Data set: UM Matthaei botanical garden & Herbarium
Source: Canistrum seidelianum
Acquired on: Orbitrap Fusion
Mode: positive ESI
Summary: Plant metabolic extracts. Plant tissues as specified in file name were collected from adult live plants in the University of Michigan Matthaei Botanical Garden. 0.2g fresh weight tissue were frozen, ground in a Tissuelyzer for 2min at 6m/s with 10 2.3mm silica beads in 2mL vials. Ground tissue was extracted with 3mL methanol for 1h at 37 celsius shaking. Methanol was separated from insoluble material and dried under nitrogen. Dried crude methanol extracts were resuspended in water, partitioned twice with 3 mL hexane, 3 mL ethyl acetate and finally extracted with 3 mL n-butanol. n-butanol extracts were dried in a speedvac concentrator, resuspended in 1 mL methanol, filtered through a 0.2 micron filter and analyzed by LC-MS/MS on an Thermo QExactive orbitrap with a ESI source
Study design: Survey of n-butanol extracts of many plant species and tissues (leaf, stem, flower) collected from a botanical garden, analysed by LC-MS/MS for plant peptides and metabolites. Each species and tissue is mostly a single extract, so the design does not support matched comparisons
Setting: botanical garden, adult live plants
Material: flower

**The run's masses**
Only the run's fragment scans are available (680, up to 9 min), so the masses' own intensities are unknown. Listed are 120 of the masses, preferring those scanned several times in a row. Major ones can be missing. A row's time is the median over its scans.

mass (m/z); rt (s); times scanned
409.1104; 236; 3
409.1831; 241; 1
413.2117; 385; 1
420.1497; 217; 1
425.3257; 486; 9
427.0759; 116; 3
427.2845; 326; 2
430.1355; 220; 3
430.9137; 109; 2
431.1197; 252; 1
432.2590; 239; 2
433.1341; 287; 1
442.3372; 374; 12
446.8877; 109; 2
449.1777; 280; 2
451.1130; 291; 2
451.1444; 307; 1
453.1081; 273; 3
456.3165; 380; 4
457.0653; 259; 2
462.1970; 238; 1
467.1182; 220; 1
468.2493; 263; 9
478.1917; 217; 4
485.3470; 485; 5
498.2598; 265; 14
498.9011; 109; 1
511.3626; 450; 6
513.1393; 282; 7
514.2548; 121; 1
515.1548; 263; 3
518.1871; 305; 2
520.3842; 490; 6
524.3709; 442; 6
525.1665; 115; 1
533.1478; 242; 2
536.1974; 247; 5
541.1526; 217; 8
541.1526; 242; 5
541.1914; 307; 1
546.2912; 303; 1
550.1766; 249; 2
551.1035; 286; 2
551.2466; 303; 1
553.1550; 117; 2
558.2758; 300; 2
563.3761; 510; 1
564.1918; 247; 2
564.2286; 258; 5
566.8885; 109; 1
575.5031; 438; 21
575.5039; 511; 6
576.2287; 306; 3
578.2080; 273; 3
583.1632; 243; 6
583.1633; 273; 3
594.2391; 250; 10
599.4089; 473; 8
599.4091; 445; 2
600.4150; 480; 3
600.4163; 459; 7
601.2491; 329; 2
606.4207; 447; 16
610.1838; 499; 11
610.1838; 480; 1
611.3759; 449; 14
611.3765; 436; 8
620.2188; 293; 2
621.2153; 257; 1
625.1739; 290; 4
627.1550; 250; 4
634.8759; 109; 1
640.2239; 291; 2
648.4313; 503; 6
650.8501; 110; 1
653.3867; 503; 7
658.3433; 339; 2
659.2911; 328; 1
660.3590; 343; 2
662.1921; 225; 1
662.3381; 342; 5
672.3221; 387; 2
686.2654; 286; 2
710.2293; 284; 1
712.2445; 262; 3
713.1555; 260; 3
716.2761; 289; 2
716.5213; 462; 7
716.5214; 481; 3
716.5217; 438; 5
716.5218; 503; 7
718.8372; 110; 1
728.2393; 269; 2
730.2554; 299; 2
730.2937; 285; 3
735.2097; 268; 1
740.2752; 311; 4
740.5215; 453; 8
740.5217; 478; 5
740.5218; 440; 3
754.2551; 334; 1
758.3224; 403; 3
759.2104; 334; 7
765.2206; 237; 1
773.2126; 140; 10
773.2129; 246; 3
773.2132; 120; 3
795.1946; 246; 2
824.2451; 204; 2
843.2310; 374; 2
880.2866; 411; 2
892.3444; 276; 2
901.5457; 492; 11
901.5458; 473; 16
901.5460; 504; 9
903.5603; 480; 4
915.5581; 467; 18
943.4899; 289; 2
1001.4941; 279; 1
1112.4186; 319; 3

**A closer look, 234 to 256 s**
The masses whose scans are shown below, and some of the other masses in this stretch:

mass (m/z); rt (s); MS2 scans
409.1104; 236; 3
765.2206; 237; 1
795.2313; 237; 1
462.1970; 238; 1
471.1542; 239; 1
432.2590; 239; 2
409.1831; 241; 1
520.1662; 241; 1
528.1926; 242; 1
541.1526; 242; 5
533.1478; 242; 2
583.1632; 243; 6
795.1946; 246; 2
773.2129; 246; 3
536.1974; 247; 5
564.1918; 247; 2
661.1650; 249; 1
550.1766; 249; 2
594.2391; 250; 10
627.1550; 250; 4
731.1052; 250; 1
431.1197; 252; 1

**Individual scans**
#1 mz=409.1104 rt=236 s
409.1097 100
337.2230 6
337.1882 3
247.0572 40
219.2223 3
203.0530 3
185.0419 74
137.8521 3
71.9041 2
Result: [M+Na]+ of C17H22O10; a weak lead is Sinapoylhexoside, COc1cc(C=CC(=O)OC2OC(CO)C(O)C(O)C2O)cc(OC)c1O or something close to it. (p = 0.64).
Ranked candidates for C17H22O10 [M+Na]+:
- Sinapoylhexoside, COc1cc(C=CC(=O)OC2OC(CO)C(O)C(O)C2O)cc(OC)c1O 0.12
- Sinapic acid O-glucoside, COc1cc(C=CC(=O)O)cc(OC)c1OC1OC(CO)C(O)C(O)C1O 0.07
- something else 0.81

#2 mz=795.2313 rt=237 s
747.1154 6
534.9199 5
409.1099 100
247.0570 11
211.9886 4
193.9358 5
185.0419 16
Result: Elutes with scan 1, and the two masses fit one molecule, C17H22O10, as [M+Na]+ there and [2M+Na]+ here. So this ion is probably C34H44NaO20+.

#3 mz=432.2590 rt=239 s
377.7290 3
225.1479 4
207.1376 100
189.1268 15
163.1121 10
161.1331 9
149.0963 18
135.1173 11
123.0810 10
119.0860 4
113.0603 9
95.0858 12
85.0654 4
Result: Likely formula C21H34O8 ([M+NH4]+, ion C21H38NO8+). (p = 0.94)

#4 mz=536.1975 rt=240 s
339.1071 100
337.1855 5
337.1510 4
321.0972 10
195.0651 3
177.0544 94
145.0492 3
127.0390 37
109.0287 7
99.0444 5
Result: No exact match. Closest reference: Fructofuranosyl 6-O-(4-hydroxybenzoyl)-alpha-D-glucopyranoside, O=C(OCC1OC(OC2(CO)OC(CO)C(O)C2O)C(O)C(O)C1O)c1ccc(O)cc1 ([M+NH4]+ 480.1712), shifted by +56.0262 (+C3H4O). That gives C22H30O14 ([M+NH4]+). The link is tentative.

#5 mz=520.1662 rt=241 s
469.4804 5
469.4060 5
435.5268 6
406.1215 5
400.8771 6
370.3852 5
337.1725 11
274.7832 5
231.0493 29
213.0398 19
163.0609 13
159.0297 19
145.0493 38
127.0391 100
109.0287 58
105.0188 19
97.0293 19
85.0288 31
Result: Likely formula C21H26O14 ([M+NH4]+, ion C21H30NO14+). (p = 0.88)

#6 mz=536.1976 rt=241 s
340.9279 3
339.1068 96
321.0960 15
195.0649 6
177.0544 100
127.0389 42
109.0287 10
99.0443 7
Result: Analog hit: Fructofuranosyl 6-O-(4-hydroxybenzoyl)-alpha-D-glucopyranoside | O=C(OCC1OC(OC2(CO)OC(CO)C(O)C2O)C(O)C(O)C1O)c1ccc(O)cc1 | [M+NH4]+ | delta +56.0262 | +C3H4O. Formula C22H30O14, [M+NH4]+. The link is tentative.

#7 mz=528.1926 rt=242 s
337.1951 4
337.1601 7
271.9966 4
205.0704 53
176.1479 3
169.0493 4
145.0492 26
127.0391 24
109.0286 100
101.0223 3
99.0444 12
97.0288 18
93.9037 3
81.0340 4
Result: [M+NH4]+ of C20H30O15; a weak lead is CC(=O)OCC1OC(OC2(COC(C)=O)OC(CO)C(O)C2O)C(OC(C)=O)C(OC(C)=O)C1O or something close to it. (p = 0.51). Likely class: Carboxylic acids and derivatives.
Ranked candidates for C20H30O15 [M+NH4]+:
- CC(=O)OCC1OC(OC2(COC(C)=O)OC(CO)C(O)C2O)C(OC(C)=O)C(OC(C)=O)C1O 0.22
- CC(=O)OC1C(OC2(CO)OC(CO)C(OC(C)=O)C2OC(C)=O)OC(CO)C(O)C1OC(C)=O 0.05
- CC(=O)OCC1OC(OC2OC(COC(C)=O)C(OC(C)=O)C(OC(C)=O)C2O)C(O)C(O)C1O 0.04
- something else 0.69

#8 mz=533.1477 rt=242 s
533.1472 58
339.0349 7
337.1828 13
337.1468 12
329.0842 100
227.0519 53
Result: Appears at about the same time as scan 7, and together they fit one molecule, C20H30O15, as [M+NH4]+ there and [M+Na]+ here. The ion is then C20H30NaO15+.
Ranked candidates for C20H30O15 [M+Na]+:
- CC(=O)OCC1OC(OC2(COC(C)=O)OC(CO)C(O)C2O)C(OC(C)=O)C(O)C1OC(C)=O 0.27
- CC(=O)OCC1OC(OC2(COC(C)=O)OC(CO)C(O)C2O)C(OC(C)=O)C(OC(C)=O)C1O 0.09
- CC(=O)OCC1OC(OC2(COC(C)=O)OC(CO)C(O)C2O)C(O)C(OC(C)=O)C1OC(C)=O (in silico) 0.03
- something else 0.61

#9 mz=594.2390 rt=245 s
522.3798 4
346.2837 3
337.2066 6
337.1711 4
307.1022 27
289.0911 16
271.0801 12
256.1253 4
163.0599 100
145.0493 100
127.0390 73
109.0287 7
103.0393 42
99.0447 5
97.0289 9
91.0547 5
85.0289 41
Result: Likely formula C25H36O15 ([M+NH4]+, ion C25H40NO15+). (p = 0.99)

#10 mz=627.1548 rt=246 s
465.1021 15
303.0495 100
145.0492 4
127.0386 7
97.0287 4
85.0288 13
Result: Likely formula C27H30O17 ([M+H]+, ion C27H31O17+). (p = 0.95). Likely class: Flavonoids.
Ranked candidates for C27H30O17 [M+H]+:
- q-Gal-glu, O=c1c(OC2OC(CO)C(O)C(O)C2O)c(-c2ccc(O)c(O)c2)oc2cc(OC3OC(CO)C(O)C(O)C3O)cc(O)c12 0.24
- Quercetin 3-gentiobioside, O=c1c(OC2OC(COC3OC(CO)C(O)C(O)C3O)C(O)C(O)C2O)c(-c2ccc(O)c(O)c2)oc2cc(O)cc(O)c12 0.07
- Quercetin 3-O-sophoroside, O=c1c(OC2OC(CO)C(O)C(O)C2OC2OC(CO)C(O)C(O)C2O)c(-c2ccc(O)c(O)c2)oc2cc(O)cc(O)c12 0.07
- Quercetin-3,4'-O-di-beta-glucoside, O=c1c(OC2OC(CO)C(O)C(O)C2O)c(-c2ccc(OC3OC(CO)C(O)C(O)C3O)c(O)c2)oc2cc(O)cc(O)c12 0.04
- Quercetin 3-beta-laminaribioside, O=c1c(OC2OC(CO)C(O)C(OC3OC(CO)C(O)C(O)C3O)C2O)c(-c2ccc(O)c(O)c2)oc2cc(O)cc(O)c12 0.04
- something else 0.54

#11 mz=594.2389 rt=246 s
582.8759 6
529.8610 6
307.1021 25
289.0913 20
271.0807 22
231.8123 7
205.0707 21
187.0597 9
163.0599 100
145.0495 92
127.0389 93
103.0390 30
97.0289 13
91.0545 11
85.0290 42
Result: Likely formula C25H36O15 ([M+NH4]+, ion C25H40NO15+). (p = 0.99) Likely class: Saccharolipids.

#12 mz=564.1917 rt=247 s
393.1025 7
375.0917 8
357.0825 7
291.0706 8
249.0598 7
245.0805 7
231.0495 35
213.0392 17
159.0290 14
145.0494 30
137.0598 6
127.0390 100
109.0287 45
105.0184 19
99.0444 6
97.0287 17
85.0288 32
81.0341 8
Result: Likely formula C23H30O15 ([M+NH4]+, ion C23H34NO15+). (p = 0.99)

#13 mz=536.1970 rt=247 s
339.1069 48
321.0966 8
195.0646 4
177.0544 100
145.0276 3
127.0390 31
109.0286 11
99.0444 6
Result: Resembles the [M+NH4]+ spectrum of Fructofuranosyl 6-O-(4-hydroxybenzoyl)-alpha-D-glucopyranoside (O=C(OCC1OC(OC2(CO)OC(CO)C(O)C2O)C(O)C(O)C1O)c1ccc(O)cc1, m/z 480.1712); the precursor differs by +C3H4O. So [M+NH4]+ of C22H30O14. The scaffold is a hypothesis.

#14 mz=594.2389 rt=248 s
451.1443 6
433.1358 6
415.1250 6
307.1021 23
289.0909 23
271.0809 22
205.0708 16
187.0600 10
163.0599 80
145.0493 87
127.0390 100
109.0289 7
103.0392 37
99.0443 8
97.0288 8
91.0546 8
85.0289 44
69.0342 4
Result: Likely formula C25H36O15 ([M+NH4]+, ion C25H40NO15+). (p = 0.99)

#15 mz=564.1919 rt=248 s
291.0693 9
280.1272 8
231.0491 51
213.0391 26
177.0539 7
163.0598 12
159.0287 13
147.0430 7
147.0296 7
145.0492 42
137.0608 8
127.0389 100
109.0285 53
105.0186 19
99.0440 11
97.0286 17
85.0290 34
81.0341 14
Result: Likely formula C23H30O15 ([M+NH4]+, ion C23H34NO15+). (p = 0.98)

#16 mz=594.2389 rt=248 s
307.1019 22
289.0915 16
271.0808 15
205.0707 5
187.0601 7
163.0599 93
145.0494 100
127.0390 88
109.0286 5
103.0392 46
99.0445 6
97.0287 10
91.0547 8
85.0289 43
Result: Likely formula C25H36O15 ([M+NH4]+, ion C25H40NO15+). (p = 0.99)

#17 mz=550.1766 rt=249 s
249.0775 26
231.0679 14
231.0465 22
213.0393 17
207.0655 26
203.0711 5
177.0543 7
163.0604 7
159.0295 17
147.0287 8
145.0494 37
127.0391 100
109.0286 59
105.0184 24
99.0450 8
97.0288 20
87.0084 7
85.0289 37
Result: Likely formula C22H28O15 ([M+NH4]+, ion C22H32NO15+). (p = 0.99)

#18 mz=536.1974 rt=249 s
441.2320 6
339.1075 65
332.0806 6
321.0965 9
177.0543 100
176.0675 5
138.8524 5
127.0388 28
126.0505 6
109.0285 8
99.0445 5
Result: Likely formula C22H30O14 ([M+NH4]+, ion C22H34NO14+). (p = 0.99).
Ranked candidates for C22H30O14 [M+NH4]+:
- COc1cc(C=CC(=O)OCC2OC(CO)(OC3OC(CO)C(O)C(O)C3O)C(O)C2O)ccc1O 0.43
- Arillatose B, COc1cc(C=CC(=O)OCC2OC(OC3(CO)OC(CO)C(O)C3O)C(O)C(O)C2O)ccc1O 0.12
- Sibiricose A5, COc1cc(C=CC(=O)OC2C(O)C(CO)OC2(CO)OC2OC(CO)C(O)C(O)C2O)ccc1O 0.11
- COc1cc(C=CC(=O)OCC2OC(OC(C(O)CO)C(O)C(O)C=O)C(O)C(O)C2O)ccc1O 0.05
- something else 0.29

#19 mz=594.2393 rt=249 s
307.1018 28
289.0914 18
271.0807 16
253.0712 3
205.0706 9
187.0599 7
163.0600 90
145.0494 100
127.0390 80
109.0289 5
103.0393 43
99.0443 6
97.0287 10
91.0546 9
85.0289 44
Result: Likely formula C25H36O15 ([M+NH4]+, ion C25H40NO15+). (p = 0.99)

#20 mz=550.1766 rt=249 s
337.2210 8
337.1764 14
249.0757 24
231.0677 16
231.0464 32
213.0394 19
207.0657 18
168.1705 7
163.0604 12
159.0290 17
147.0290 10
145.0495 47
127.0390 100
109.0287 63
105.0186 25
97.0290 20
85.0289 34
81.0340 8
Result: Likely formula C22H28O15 ([M+NH4]+, ion C22H32NO15+). (p = 0.99)

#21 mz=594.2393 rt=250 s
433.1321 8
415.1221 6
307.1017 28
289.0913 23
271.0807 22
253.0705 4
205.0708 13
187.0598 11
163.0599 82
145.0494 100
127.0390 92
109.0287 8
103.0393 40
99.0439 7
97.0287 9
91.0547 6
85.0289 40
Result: Likely formula C25H36O15 ([M+NH4]+, ion C25H40NO15+). (p = 0.99)

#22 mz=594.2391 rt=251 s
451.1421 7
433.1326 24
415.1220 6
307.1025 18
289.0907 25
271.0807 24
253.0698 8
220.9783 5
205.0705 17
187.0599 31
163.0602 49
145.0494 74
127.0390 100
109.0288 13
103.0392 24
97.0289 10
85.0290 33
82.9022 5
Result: Likely formula C25H36O15 ([M+NH4]+, ion C25H40NO15+). (p = 0.97)

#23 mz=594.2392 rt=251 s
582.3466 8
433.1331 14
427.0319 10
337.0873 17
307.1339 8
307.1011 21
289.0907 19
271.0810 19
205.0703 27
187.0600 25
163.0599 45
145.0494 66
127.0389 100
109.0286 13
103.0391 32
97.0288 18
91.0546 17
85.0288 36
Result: Ion formula C25H40NO15+; adduct and structure open. (p = 1.00)

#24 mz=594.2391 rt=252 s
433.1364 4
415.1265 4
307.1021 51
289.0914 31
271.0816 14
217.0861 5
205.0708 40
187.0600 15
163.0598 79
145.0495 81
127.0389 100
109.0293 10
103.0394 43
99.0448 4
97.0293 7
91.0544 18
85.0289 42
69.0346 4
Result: Likely formula C25H36O15 ([M+NH4]+, ion C25H40NO15+). (p = 0.99)

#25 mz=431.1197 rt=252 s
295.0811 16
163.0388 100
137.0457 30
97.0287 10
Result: Likely formula C19H18N4O8 ([M+H]+, ion C19H19N4O8+). (p = 0.99)

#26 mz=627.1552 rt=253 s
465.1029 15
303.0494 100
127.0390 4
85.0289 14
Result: Likely formula C27H30O17 ([M+H]+, ion C27H31O17+). (p = 0.95).
Ranked candidates for C27H30O17 [M+H]+:
- q-Gal-glu, O=c1c(OC2OC(CO)C(O)C(O)C2O)c(-c2ccc(O)c(O)c2)oc2cc(OC3OC(CO)C(O)C(O)C3O)cc(O)c12 0.24
- Quercetin 3-gentiobioside, O=c1c(OC2OC(COC3OC(CO)C(O)C(O)C3O)C(O)C(O)C2O)c(-c2ccc(O)c(O)c2)oc2cc(O)cc(O)c12 0.07
- Quercetin 3-O-sophoroside, O=c1c(OC2OC(CO)C(O)C(O)C2OC2OC(CO)C(O)C(O)C2O)c(-c2ccc(O)c(O)c2)oc2cc(O)cc(O)c12 0.07
- Quercetin-3,4'-O-di-beta-glucoside, O=c1c(OC2OC(CO)C(O)C(O)C2O)c(-c2ccc(OC3OC(CO)C(O)C(O)C3O)c(O)c2)oc2cc(O)cc(O)c12 0.04
- Quercetin 3-beta-laminaribioside, O=c1c(OC2OC(CO)C(O)C(OC3OC(CO)C(O)C(O)C3O)C2O)c(-c2ccc(O)c(O)c2)oc2cc(O)cc(O)c12 0.04
- something else 0.54

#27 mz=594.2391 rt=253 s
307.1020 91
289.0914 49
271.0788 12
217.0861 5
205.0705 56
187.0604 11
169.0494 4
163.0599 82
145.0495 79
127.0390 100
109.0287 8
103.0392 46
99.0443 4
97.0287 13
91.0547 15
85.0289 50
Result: Likely formula C25H36O15 ([M+NH4]+, ion C25H40NO15+). (p = 0.99)

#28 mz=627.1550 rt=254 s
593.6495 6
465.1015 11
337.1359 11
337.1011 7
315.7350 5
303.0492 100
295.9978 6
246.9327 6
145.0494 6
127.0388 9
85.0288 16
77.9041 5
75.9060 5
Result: Likely formula C27H30O17 ([M+H]+, ion C27H31O17+). (p = 0.92).
Ranked candidates for C27H30O17 [M+H]+:
- q-Gal-glu, O=c1c(OC2OC(CO)C(O)C(O)C2O)c(-c2ccc(O)c(O)c2)oc2cc(OC3OC(CO)C(O)C(O)C3O)cc(O)c12 0.24
- Quercetin 3-gentiobioside, O=c1c(OC2OC(COC3OC(CO)C(O)C(O)C3O)C(O)C(O)C2O)c(-c2ccc(O)c(O)c2)oc2cc(O)cc(O)c12 0.07
- Quercetin 3-O-sophoroside, O=c1c(OC2OC(CO)C(O)C(O)C2OC2OC(CO)C(O)C(O)C2O)c(-c2ccc(O)c(O)c2)oc2cc(O)cc(O)c12 0.07
- Quercetin-3,4'-O-di-beta-glucoside, O=c1c(OC2OC(CO)C(O)C(O)C2O)c(-c2ccc(OC3OC(CO)C(O)C(O)C3O)c(O)c2)oc2cc(O)cc(O)c12 0.04
- Quercetin 3-beta-laminaribioside, O=c1c(OC2OC(CO)C(O)C(OC3OC(CO)C(O)C(O)C3O)C2O)c(-c2ccc(O)c(O)c2)oc2cc(O)cc(O)c12 0.04
- something else 0.54

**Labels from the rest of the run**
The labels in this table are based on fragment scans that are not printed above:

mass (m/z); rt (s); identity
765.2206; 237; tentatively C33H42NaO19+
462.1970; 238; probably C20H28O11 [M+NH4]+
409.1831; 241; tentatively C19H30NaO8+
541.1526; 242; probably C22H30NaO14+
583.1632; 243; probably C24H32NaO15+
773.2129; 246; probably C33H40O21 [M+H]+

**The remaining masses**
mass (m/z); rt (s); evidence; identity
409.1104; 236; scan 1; tentatively Sinapoylhexoside or an isomer, C17H22O10 [M+Na]+
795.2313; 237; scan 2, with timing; probably [2M+Na]+ of the molecule that gives 409.1104 (tentatively Sinapoylhexoside or an isomer)
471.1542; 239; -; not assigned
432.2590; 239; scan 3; probably C21H34O8 [M+NH4]+
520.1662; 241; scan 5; probably C21H26O14 [M+NH4]+
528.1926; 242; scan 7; tentatively CC(=O)OCC1OC(OC2(COC(C)=O)OC(CO)C(O)C2O)C(OC(C)=O)C(OC(C)=O)C1O or an isomer, C20H30O15 [M+NH4]+
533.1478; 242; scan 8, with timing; probably [M+Na]+ of the molecule that gives 528.1926 (C20H30O15)
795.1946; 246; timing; probably [M+Na]+ of the molecule that gives 773.2129 (C33H40O21)
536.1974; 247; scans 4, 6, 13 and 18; probably C22H30O14 [M+NH4]+
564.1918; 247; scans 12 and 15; probably C23H30O15 [M+NH4]+
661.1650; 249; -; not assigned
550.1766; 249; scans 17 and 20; probably C22H28O15 [M+NH4]+
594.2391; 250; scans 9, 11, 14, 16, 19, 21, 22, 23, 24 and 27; probably C25H36O15 [M+NH4]+
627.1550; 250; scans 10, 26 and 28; probably C27H30O17 [M+H]+
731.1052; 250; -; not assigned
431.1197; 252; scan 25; probably C19H18N4O8 [M+H]+

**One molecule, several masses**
- At 236 s, 2 masses probably come from one molecule, tentatively Sinapoylhexoside or an isomer (C17H22O10): 409.1104 [M+Na]+ and 795.2313 [2M+Na]+.
- At 242 s, 2 masses probably come from one molecule, tentatively CC(=O)OCC1OC(OC2(COC(C)=O)OC(CO)C(O)C2O)C(OC(C)=O)C(OC(C)=O)C1O or an isomer (C20H30O15): 528.1926 [M+NH4]+ and 533.1478 [M+Na]+.
- At 246 s, 2 masses probably come from one molecule, C33H40O21: 773.2129 [M+H]+ and 795.1946 [M+Na]+.